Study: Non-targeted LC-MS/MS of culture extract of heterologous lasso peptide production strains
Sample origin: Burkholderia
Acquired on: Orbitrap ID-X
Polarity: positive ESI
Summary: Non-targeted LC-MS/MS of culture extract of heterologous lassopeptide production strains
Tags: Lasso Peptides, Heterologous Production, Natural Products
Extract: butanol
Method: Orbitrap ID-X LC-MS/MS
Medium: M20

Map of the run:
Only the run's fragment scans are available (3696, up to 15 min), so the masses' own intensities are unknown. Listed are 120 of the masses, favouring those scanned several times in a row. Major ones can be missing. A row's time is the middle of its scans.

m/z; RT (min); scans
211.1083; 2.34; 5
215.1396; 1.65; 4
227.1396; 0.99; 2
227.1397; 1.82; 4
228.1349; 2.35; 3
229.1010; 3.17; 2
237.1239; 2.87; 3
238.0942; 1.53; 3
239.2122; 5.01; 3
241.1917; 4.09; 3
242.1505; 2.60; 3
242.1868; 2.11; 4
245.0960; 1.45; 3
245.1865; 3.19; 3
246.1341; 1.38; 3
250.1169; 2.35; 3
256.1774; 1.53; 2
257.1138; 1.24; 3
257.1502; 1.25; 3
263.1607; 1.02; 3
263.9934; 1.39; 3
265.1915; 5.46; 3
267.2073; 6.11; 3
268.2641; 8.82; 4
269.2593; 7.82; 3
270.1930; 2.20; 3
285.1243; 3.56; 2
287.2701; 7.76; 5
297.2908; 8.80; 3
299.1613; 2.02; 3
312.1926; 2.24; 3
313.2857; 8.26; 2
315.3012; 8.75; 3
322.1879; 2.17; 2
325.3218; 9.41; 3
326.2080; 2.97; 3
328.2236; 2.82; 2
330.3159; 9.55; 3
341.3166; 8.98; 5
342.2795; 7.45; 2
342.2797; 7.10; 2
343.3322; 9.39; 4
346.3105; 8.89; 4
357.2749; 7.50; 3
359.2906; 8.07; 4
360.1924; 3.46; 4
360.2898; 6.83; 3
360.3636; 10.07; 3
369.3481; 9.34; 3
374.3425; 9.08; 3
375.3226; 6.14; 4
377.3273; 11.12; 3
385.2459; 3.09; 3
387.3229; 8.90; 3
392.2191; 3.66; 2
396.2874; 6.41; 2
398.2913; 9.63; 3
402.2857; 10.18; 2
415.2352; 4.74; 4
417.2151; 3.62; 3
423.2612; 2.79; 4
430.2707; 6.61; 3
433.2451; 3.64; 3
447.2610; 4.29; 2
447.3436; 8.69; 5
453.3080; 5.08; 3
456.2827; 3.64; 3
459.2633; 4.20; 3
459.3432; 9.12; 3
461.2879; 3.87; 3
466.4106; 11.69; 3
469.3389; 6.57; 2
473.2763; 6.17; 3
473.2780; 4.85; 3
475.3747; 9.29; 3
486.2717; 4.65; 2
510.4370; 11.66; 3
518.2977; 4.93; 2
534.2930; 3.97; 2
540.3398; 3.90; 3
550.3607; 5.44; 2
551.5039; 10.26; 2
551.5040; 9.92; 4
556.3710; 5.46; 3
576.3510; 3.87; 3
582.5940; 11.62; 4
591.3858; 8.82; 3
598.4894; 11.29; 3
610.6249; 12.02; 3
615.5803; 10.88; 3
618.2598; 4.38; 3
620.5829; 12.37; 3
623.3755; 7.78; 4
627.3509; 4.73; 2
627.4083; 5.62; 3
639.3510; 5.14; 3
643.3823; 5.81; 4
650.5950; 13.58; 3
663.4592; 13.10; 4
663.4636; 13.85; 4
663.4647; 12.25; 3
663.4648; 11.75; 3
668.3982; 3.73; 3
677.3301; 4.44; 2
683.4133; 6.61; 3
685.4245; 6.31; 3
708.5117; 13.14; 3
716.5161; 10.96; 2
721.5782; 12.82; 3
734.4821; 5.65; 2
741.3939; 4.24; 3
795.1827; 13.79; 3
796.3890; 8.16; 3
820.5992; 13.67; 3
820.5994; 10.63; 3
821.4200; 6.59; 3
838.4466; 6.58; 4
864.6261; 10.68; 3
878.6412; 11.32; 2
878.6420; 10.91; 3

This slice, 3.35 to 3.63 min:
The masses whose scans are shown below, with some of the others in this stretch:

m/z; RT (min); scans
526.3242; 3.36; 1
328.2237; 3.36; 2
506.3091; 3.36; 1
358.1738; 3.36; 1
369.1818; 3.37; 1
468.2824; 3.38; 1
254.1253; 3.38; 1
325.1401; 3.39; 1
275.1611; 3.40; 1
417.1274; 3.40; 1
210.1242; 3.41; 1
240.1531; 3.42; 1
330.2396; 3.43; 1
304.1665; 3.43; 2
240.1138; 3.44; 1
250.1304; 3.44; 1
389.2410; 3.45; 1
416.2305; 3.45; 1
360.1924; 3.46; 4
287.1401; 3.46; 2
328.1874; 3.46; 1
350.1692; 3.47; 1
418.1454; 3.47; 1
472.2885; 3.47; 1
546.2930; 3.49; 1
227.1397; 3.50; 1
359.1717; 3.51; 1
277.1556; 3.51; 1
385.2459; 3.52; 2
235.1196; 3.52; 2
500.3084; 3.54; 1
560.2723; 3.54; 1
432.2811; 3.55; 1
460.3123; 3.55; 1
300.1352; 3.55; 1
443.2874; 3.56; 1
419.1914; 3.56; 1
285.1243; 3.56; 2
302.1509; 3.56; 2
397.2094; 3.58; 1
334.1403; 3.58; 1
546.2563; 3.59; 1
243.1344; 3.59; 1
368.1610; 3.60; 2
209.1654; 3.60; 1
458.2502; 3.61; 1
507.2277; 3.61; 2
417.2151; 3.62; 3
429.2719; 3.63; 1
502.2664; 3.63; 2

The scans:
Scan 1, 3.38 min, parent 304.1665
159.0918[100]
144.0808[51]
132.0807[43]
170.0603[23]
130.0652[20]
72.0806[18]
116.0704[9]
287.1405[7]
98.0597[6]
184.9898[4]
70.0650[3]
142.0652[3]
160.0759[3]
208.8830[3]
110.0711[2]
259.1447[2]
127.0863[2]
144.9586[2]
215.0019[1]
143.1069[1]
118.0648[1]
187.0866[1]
[M+H]+ of C16H21N3O3; probably tryptophylvaline, CC(C)C(NC(=O)C(N)Cc1c[nH]c2ccccc12)C(=O)O or a near isomer. Confidence 0.74.
Peak assignments: 170.0603: C11H8NO+; 159.0918: C10H11N2+; 144.0808: C10H10N+; 132.0807: C9H10N+; 130.0652: C9H8N+; 116.0704: C5H10NO2+; 98.0597: C5H8NO+; 72.0806: C4H10N+

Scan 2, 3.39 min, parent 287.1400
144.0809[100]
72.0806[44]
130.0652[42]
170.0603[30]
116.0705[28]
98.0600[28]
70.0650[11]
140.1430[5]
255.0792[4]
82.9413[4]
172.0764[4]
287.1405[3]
Comes out with scan 1, and together they fit one molecule, C16H21N3O3, as [M+H]+ there and [M+H-NH3]+ here. That would make the ion C16H19N2O3+.
Peak assignments: 287.1405: precursor; 170.0603: C11H8NO+; 144.0809: C10H10N+; 130.0652: C9H8N+; 116.0705: C5H10NO2+; 98.0600: C5H8NO+; 72.0806: C4H10N+; 70.0650: C4H8N+

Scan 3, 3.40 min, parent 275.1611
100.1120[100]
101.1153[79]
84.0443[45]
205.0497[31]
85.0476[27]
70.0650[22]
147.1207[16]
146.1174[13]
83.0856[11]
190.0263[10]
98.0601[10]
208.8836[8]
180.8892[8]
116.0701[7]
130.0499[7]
Tentative composition C12H23N2O5+. Confidence 0.67. Class: Carboxylic acids and derivatives.
Peak assignments: 146.1174: C7H16NO2+; 130.0499: C5H8NO3+; 116.0701: C5H10NO2+; 100.1120: C6H14N+; 98.0601: C5H8NO+; 84.0443: C4H6NO+; 83.0856: C6H11+; 70.0650: C4H8N+
Chance of each structure for C12H22N2O5 [M+H]+: CCCCCC(NC(=O)CCC(N)C(=O)O)C(=O)O (in silico) (0.10); 2-[[(2S)-2-amino-5-methylhexanoyl]amino]pentanedioic acid, CC(C)CCC(N)C(=O)NC(CCC(=O)O)C(=O)O (0.05); other (0.85)

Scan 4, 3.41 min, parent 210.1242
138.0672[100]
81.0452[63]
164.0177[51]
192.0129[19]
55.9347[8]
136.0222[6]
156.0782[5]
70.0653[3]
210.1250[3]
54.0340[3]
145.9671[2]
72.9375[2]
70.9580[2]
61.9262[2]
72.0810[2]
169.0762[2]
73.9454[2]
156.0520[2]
C10H16N3O2+; most likely C10H15N3O2 as [M+H]+. No structure assigned. Confidence 0.81.
Peak assignments: 210.1250: precursor; 138.0672: C8H10O2+•; 81.0452: C4H5N2+

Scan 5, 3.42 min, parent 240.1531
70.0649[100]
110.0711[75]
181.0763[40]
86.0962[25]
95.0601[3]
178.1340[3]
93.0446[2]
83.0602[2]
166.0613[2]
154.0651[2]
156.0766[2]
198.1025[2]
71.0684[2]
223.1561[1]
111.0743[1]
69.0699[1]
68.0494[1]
By mass alone: 110.0711 C5H8N3+, 86.0962 C5H12N+, 70.0649 C4H8N+. Formula: undetermined. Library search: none.

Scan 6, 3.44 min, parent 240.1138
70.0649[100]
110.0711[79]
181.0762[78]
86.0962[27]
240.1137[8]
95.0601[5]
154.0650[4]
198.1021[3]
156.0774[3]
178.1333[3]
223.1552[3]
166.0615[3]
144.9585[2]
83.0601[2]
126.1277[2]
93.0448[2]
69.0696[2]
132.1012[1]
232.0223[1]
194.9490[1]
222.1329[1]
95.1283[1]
Composition C14H14N3O+; not identified further. Confidence 0.94.
Peak assignments: 240.1137: precursor; 181.0762: C12H9N2+ (loss of C2H5NO); 110.0711: C5H8N3+; 95.0601: C5H7N2+; 70.0649: C4H8N+
Chance of each structure for C14H13N3O [M+H]+: CC(=O)NCc1nccc2c1[nH]c1ccccc12 (in silico) (0.10); other (0.90)

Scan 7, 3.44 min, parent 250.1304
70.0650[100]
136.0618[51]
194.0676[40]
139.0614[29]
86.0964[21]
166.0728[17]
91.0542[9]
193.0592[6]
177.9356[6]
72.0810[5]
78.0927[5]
Tentative composition C11H16N5O2+. Confidence 0.51.
Peak assignments: 194.0676: C7H8N5O2+ (loss of C4H8); 166.0728: C6H8N5O+ (loss of C5H8O); 139.0614: C5H7N4O+; 136.0618: C5H6N5+; 91.0542: C7H7+; 86.0964: C5H12N+; 72.0810: C4H10N+; 70.0650: C4H8N+

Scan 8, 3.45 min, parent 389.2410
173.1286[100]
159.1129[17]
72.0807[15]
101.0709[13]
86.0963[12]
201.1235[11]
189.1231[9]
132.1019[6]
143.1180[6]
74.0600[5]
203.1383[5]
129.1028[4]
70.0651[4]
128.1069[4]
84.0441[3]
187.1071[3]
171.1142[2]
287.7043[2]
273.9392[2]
C17H33N4O6+; most likely C17H32N4O6 as [M+H]+. No structure assigned. Confidence 0.95.
Peak assignments: 203.1383: C9H19N2O3+; 201.1235: C9H17N2O3+; 189.1231: C8H17N2O3+; 173.1286: C8H17N2O2+; 159.1129: C7H15N2O2+; 143.1180: C7H15N2O+; 132.1019: C6H14NO2+; 101.0709: C4H9N2O+; 86.0963: C5H12N+; 74.0600: C3H8NO+; 72.0807: C4H10N+

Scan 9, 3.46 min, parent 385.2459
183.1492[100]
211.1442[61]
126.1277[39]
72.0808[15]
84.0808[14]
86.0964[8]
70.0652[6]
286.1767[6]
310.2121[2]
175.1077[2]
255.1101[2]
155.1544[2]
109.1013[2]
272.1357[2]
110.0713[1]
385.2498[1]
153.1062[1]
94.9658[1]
C18H33N4O5+; most likely C18H32N4O5 as [M+H]+. No structure assigned. Confidence 0.93.
Peak assignments: 286.1767: C13H24N3O4+ (loss of C5H9NO); 211.1442: C11H19N2O2+; 183.1492: C10H19N2O+; 126.1277: C8H16N+; 86.0964: C5H12N+; 84.0808: C5H10N+; 72.0808: C4H10N+; 70.0652: C4H8N+
Chance of each structure for C18H32N4O5 [M+H]+: CCC(C)C(NC(=O)C1CCCN1)C(=O)NC(C(=O)NCC(=O)O)C(C)C (in silico) (0.14); CC(C)CC(NC(=O)C1CCCN1)C(=O)NC(C(=O)NCC(=O)O)C(C)C (in silico) (0.07); other (0.79)

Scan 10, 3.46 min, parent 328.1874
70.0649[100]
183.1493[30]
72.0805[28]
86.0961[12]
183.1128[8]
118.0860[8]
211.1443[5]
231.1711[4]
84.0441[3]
C15H26N3O5+; most likely C15H25N3O5 as [M+H]+. No structure assigned. Confidence 0.86.
Peak assignments: 211.1443: C11H19N2O2+; 183.1493: C10H19N2O+; 183.1128: C9H15N2O2+; 118.0860: C5H12NO2+; 86.0961: C5H12N+; 72.0805: C4H10N+; 70.0649: C4H8N+
Chance of each structure: CC(C)C(NC(=O)C(NC(=O)C1CCC(=O)N1)C(C)C)C(=O)O as [M+H]+ (in silico) (0.16); Glu-Val-Val, CC(C)C(NC(=O)C(NC(=O)C(N)CCC(=O)O)C(C)C)C(=O)O as [M+H-H2O]+ (0.10); other (0.74)

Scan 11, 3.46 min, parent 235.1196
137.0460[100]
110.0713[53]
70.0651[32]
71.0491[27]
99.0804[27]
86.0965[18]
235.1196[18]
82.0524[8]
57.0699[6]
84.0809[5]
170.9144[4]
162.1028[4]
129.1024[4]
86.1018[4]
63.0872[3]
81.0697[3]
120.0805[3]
Tentative composition C11H15N4O2+. Confidence 0.81.
Peak assignments: 235.1196: precursor; 162.1028: C9H12N3+ (loss of C2H3NO2); 137.0460: C5H5N4O+ (loss of C6H10O); 110.0713: C5H8N3+; 99.0804: C6H11O+; 86.0965: C5H12N+; 84.0809: C5H10N+; 71.0491: C4H7O+; 70.0651: C4H8N+; 57.0699: C4H9+

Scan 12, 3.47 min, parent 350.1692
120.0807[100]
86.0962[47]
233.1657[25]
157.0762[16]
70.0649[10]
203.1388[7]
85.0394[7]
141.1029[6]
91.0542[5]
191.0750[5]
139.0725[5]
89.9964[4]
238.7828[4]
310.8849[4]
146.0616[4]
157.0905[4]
Appears at about the same time as scan 10, and the two masses fit one molecule, C15H25N3O5, as [M+H]+ there and [M+Na]+ here. Without that clue: By mass alone: 157.0762 C10H9N2+, 141.1029 C7H13N2O+, 120.0807 C8H10N+, 91.0542 C7H7+, 86.0962 C5H12N+, 85.0394 C3H5N2O+, 70.0649 C4H8N+. Formula: undetermined. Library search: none.

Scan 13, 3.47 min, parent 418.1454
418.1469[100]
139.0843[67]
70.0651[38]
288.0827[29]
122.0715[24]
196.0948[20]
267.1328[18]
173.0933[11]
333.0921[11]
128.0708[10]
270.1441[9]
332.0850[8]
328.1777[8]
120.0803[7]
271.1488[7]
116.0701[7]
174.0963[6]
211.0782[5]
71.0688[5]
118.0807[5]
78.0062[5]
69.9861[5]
By mass alone: 128.0708 C6H10NO2+, 120.0803 C8H10N+, 116.0701 C5H10NO2+, 70.0651 C4H8N+. Formula: undetermined. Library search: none.

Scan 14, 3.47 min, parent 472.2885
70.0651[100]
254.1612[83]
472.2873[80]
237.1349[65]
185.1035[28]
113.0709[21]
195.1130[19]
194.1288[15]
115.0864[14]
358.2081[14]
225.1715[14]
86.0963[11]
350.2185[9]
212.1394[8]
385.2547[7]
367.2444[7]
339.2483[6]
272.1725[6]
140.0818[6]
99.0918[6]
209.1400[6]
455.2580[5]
C20H38N7O6+; most likely C20H37N7O6 as [M+H]+. No structure assigned. Confidence 0.99.
Peak assignments: 472.2873: precursor; 385.2547: C17H33N6O4+ (loss of C3H5NO2); 367.2444: C17H31N6O3+; 358.2081: C15H28N5O5+; 350.2185: C17H28N5O3+; 339.2483: C15H35N2O6+; 272.1725: C11H22N5O3+; 254.1612: C11H20N5O2+; 237.1349: C11H17N4O2+; 225.1715: C11H21N4O+; 212.1394: C10H18N3O2+; 209.1400: C10H17N4O+; 195.1130: C10H15N2O2+; 194.1288: C10H16N3O+; 185.1035: C7H13N4O2+; 140.0818: C6H10N3O+; 115.0864: C5H11N2O+; 113.0709: C5H9N2O+; 99.0918: C5H11N2+; 86.0963: C5H12N+; 70.0651: C4H8N+

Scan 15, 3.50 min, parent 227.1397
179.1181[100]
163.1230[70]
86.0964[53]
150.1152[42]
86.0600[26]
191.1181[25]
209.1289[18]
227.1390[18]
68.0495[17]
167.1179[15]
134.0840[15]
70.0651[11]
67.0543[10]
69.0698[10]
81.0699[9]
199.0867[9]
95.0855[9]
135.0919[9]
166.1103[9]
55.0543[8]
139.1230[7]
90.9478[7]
C11H19N2O3+; most likely C11H18N2O3 as [M+H]+. No structure assigned. Confidence 0.99. Class: Diazines.
Peak assignments: 227.1390: precursor; 209.1289: C11H17N2O2+ (loss of H2O); 191.1181: C11H15N2O+ (loss of 2 H2O); 179.1181: C10H15N2O+ (loss of CH4O2); 167.1179: C9H15N2O+ (loss of C2H4O2); 163.1230: C10H15N2+ (loss of CH2O2 + H2O); 150.1152: C9H14N2+•; 139.1230: C8H15N2+ (loss of C3H4O3); 135.0919: C8H11N2+ (loss of C3H8O3); 134.0840: C8H10N2+•; 95.0855: C7H11+; 86.0964: C5H12N+; 86.0600: C4H8NO+; 81.0699: C6H9+; 70.0651: C4H8N+; 69.0698: C5H9+; 68.0495: C4H6N+; 67.0543: C5H7+; 55.0543: C4H7+

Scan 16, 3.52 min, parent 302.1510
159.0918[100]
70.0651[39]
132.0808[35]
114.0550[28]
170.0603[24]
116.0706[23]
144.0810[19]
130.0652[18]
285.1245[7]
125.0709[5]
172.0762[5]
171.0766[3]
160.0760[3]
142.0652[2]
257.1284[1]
Formula C16H19N3O3, ion [M+H]+. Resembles trp-pro (NC(Cc1c[nH]c2ccccc12)C(=O)N1CCCC1C(=O)O) but not peak for peak; possibly an isomer.
Peak assignments: 285.1245: C16H17N2O3+ (loss of NH3); 257.1284: C15H17N2O2+ (loss of CH3NO); 170.0603: C11H8NO+; 159.0918: C10H11N2+; 144.0810: C10H10N+; 132.0808: C9H10N+

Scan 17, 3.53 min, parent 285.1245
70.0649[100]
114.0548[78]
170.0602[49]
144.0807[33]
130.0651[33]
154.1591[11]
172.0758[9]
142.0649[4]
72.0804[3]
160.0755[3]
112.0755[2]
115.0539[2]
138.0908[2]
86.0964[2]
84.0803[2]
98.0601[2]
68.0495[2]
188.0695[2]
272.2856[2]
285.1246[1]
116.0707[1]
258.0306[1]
Comes out with scan 16, and together they fit one molecule, C16H19N3O3, as [M+H]+ there and [M+H-NH3]+ here. So this ion is probably C16H17N2O3+.
Peak assignments: 285.1246: precursor; 172.0758: C11H10NO+; 170.0602: C11H8NO+; 144.0807: C10H10N+; 130.0651: C9H8N+; 114.0548: C5H8NO2+; 70.0649: C4H8N+
Chance of each structure for C16H18N2O4 [M+H-H2O]+: O=C(O)C1CCCN1C(=O)C(O)Cc1c[nH]c2ccccc12 (in silico) (0.13); other (0.87)

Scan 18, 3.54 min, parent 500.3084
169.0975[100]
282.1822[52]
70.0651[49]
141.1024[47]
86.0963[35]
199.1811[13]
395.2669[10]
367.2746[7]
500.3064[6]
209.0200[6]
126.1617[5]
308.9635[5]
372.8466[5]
Tentative composition C23H42N5O7+. Confidence 0.81.
Peak assignments: 500.3064: precursor; 282.1822: C14H24N3O3+; 209.0200: C8H5N2O5+; 199.1811: C11H23N2O+; 169.0975: C8H13N2O2+; 141.1024: C7H13N2O+; 86.0963: C5H12N+; 70.0651: C4H8N+

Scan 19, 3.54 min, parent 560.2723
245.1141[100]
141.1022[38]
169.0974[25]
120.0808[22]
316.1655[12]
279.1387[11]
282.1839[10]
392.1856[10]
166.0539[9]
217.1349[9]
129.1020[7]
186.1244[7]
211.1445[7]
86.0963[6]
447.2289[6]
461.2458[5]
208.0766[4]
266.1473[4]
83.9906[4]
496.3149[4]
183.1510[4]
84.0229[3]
C27H38N5O8+; most likely C27H37N5O8 as [M+H]+. No structure assigned. Confidence 0.91.
Peak assignments: 392.1856: C24H26NO4+; 316.1655: C17H22N3O3+; 279.1387: C19H19O2+; 245.1141: C10H17N2O5+; 211.1445: C11H19N2O2+; 208.0766: C14H10NO+; 186.1244: C8H16N3O2+; 169.0974: C8H13N2O2+; 141.1022: C7H13N2O+; 129.1020: C6H13N2O+; 120.0808: C8H10N+; 86.0963: C5H12N+
Chance of each structure for C27H37N5O8 [M+H]+: CC(N)C(=O)N1CCCC1C(=O)NC(Cc1ccccc1)C(=O)N1CCCC1C(=O)NC(CCC(=O)O)C(=O)O (0.55); other (0.45)

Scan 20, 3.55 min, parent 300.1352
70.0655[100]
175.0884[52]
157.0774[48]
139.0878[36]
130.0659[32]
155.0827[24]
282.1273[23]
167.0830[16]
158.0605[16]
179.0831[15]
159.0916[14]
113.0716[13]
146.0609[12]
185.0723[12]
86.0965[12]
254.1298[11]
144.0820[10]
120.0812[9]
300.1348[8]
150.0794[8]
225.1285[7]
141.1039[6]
Tentatively O=C1C2CC3(O)c4ccccc4NC3N2C(=O)C2CCCN12 or a related isomer (C16H17N3O3, [M+H]+).

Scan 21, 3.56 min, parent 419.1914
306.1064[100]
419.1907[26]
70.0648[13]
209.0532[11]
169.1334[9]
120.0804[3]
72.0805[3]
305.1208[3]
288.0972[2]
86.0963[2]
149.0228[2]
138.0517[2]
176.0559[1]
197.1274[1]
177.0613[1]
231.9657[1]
C18H28N4NaO6+; most likely C18H28N4O6 as [M+Na]+. No structure assigned. Confidence 0.97.
Peak assignments: 419.1907: precursor; 306.1064: C12H17N3NaO5+; 209.0532: C7H10N2NaO4+; 169.1334: C9H17N2O+; 70.0648: C4H8N+
Chance of each structure for C18H28N4O6 [M+Na]+: CCC(C)C(NC(=O)C1CCCN1C(=O)CNC(=O)C1CCC(=O)N1)C(=O)O (in silico) (0.10); CC(C)CC(NC(=O)C1CCCN1C(=O)CNC(=O)C1CCC(=O)N1)C(=O)O (in silico) (0.04); other (0.86)

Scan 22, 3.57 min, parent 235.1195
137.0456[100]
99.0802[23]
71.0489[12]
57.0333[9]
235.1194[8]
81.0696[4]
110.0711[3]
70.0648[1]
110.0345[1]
Tentative composition C11H15N4O2+. Confidence 0.81.
Peak assignments: 235.1194: precursor; 137.0456: C5H5N4O+ (loss of C6H10O); 99.0802: C6H11O+; 71.0489: C4H7O+; 57.0333: C3H5O+

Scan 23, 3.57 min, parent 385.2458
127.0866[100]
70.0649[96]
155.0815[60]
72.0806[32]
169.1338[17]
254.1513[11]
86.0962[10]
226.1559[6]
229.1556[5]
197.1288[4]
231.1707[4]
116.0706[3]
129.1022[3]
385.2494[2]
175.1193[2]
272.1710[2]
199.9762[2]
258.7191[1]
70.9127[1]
C18H33N4O5+; most likely C18H32N4O5 as [M+H]+. No structure assigned. Confidence 0.95. Class: Polypeptides.
Peak assignments: 254.1513: C14H22O4+•; 229.1556: C11H21N2O3+; 226.1559: C11H20N3O2+; 197.1288: C10H17N2O2+; 169.1338: C9H17N2O+; 155.0815: C7H11N2O2+; 127.0866: C6H11N2O+; 86.0962: C5H12N+; 72.0806: C4H10N+; 70.0649: C4H8N+
Chance of each structure for C18H32N4O5 [M+H]+: CCC(C)C(NC(=O)C1CCCN1C(=O)CN)C(=O)NC(C(=O)O)C(C)C (in silico) (0.13); CC(C)CC(NC(=O)C1CCCN1C(=O)CN)C(=O)NC(C(=O)O)C(C)C (in silico) (0.03); other (0.84)

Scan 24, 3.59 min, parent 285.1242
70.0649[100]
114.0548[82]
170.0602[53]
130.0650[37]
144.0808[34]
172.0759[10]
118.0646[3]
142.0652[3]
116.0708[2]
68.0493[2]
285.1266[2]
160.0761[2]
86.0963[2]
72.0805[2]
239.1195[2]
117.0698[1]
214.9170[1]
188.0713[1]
Comes out with scan 16, and the two masses fit one molecule, C16H19N3O3, as [M+H]+ there and [M+H-NH3]+ here. So this ion is probably C16H17N2O3+.
Peak assignments: 285.1266: precursor; 172.0759: C11H10NO+; 170.0602: C11H8NO+; 144.0808: C10H10N+; 130.0650: C9H8N+; 114.0548: C5H8NO2+; 70.0649: C4H8N+
Chance of each structure for C16H18N2O4 [M+H-H2O]+: O=C(O)C1CCCN1C(=O)C(O)Cc1c[nH]c2ccccc12 (in silico) (0.13); other (0.87)

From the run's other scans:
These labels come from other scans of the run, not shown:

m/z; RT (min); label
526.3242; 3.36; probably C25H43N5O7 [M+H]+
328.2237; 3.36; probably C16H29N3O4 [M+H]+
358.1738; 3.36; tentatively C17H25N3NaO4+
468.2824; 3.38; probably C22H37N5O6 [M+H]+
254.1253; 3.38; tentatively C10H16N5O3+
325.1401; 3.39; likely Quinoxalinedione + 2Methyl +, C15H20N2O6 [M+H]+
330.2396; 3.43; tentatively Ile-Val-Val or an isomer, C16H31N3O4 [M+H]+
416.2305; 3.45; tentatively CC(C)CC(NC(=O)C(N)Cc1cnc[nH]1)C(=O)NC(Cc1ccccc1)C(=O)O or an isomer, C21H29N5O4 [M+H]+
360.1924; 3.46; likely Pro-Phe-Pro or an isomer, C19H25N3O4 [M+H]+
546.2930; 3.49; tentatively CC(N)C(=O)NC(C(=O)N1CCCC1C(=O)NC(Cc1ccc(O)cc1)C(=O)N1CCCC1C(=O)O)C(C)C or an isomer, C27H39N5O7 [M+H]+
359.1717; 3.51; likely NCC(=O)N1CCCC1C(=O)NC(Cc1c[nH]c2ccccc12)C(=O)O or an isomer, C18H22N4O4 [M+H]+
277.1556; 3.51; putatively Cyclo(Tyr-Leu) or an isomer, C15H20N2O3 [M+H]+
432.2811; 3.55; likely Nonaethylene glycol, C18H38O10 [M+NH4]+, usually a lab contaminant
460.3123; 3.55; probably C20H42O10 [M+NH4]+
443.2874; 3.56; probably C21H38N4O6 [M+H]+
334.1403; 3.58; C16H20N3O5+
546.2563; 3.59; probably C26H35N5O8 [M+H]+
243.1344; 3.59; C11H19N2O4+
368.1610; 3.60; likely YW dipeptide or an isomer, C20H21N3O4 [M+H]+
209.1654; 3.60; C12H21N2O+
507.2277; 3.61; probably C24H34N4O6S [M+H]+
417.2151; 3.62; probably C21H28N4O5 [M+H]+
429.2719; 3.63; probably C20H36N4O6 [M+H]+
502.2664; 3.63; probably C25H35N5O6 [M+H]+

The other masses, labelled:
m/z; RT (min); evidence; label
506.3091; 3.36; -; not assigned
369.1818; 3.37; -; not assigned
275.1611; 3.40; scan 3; tentatively C12H23N2O5+
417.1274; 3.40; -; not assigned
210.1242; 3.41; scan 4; probably C10H15N3O2 [M+H]+
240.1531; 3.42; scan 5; not assigned
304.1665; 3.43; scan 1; likely tryptophylvaline or an isomer, C16H21N3O3 [M+H]+
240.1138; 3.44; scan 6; C14H14N3O+
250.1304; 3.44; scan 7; tentatively C11H16N5O2+
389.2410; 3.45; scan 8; probably C17H32N4O6 [M+H]+
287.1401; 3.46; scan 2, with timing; probably [M+H-NH3]+ of the molecule that gives 304.1665 (likely tryptophylvaline or an isomer)
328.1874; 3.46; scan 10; probably C15H25N3O5 [M+H]+
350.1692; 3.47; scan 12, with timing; probably [M+Na]+ of the molecule that gives 328.1874 (C15H25N3O5)
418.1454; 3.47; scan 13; not assigned
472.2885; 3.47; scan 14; probably C20H37N7O6 [M+H]+
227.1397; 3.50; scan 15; probably C11H18N2O3 [M+H]+
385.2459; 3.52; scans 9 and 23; probably C18H32N4O5 [M+H]+
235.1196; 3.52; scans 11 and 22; tentatively C11H15N4O2+
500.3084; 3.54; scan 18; tentatively C23H42N5O7+
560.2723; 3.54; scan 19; probably C27H37N5O8 [M+H]+
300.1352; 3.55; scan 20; tentatively O=C1C2CC3(O)c4ccccc4NC3N2C(=O)C2CCCN12 or an isomer, C16H17N3O3 [M+H]+
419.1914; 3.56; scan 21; probably C18H28N4O6 [M+Na]+
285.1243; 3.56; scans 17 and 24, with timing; probably [M+H-NH3]+ of the molecule that gives 302.1509 (tentatively trp-pro or an isomer)
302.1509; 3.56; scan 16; tentatively trp-pro or an isomer, C16H19N3O3 [M+H]+
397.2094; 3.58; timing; probably [M+H]+ of the molecule that gives 419.1914 (C18H28N4O6)
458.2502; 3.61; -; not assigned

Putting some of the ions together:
- At 3.43 min, 2 masses probably come from one molecule, likely tryptophylvaline or an isomer (C16H21N3O3): 304.1665 [M+H]+ and 287.1401 [M+H-NH3]+.
- At 3.46 min, 2 masses probably come from one molecule, C15H25N3O5: 328.1874 [M+H]+ and 350.1692 [M+Na]+.
- At 3.56 min, 2 masses probably come from one molecule, C18H28N4O6: 419.1914 [M+Na]+ and 397.2094 [M+H]+.
- At 3.56 min, 2 masses probably come from one molecule, tentatively trp-pro or an isomer (C16H19N3O3): 302.1509 [M+H]+ and 285.1243 [M+H-NH3]+.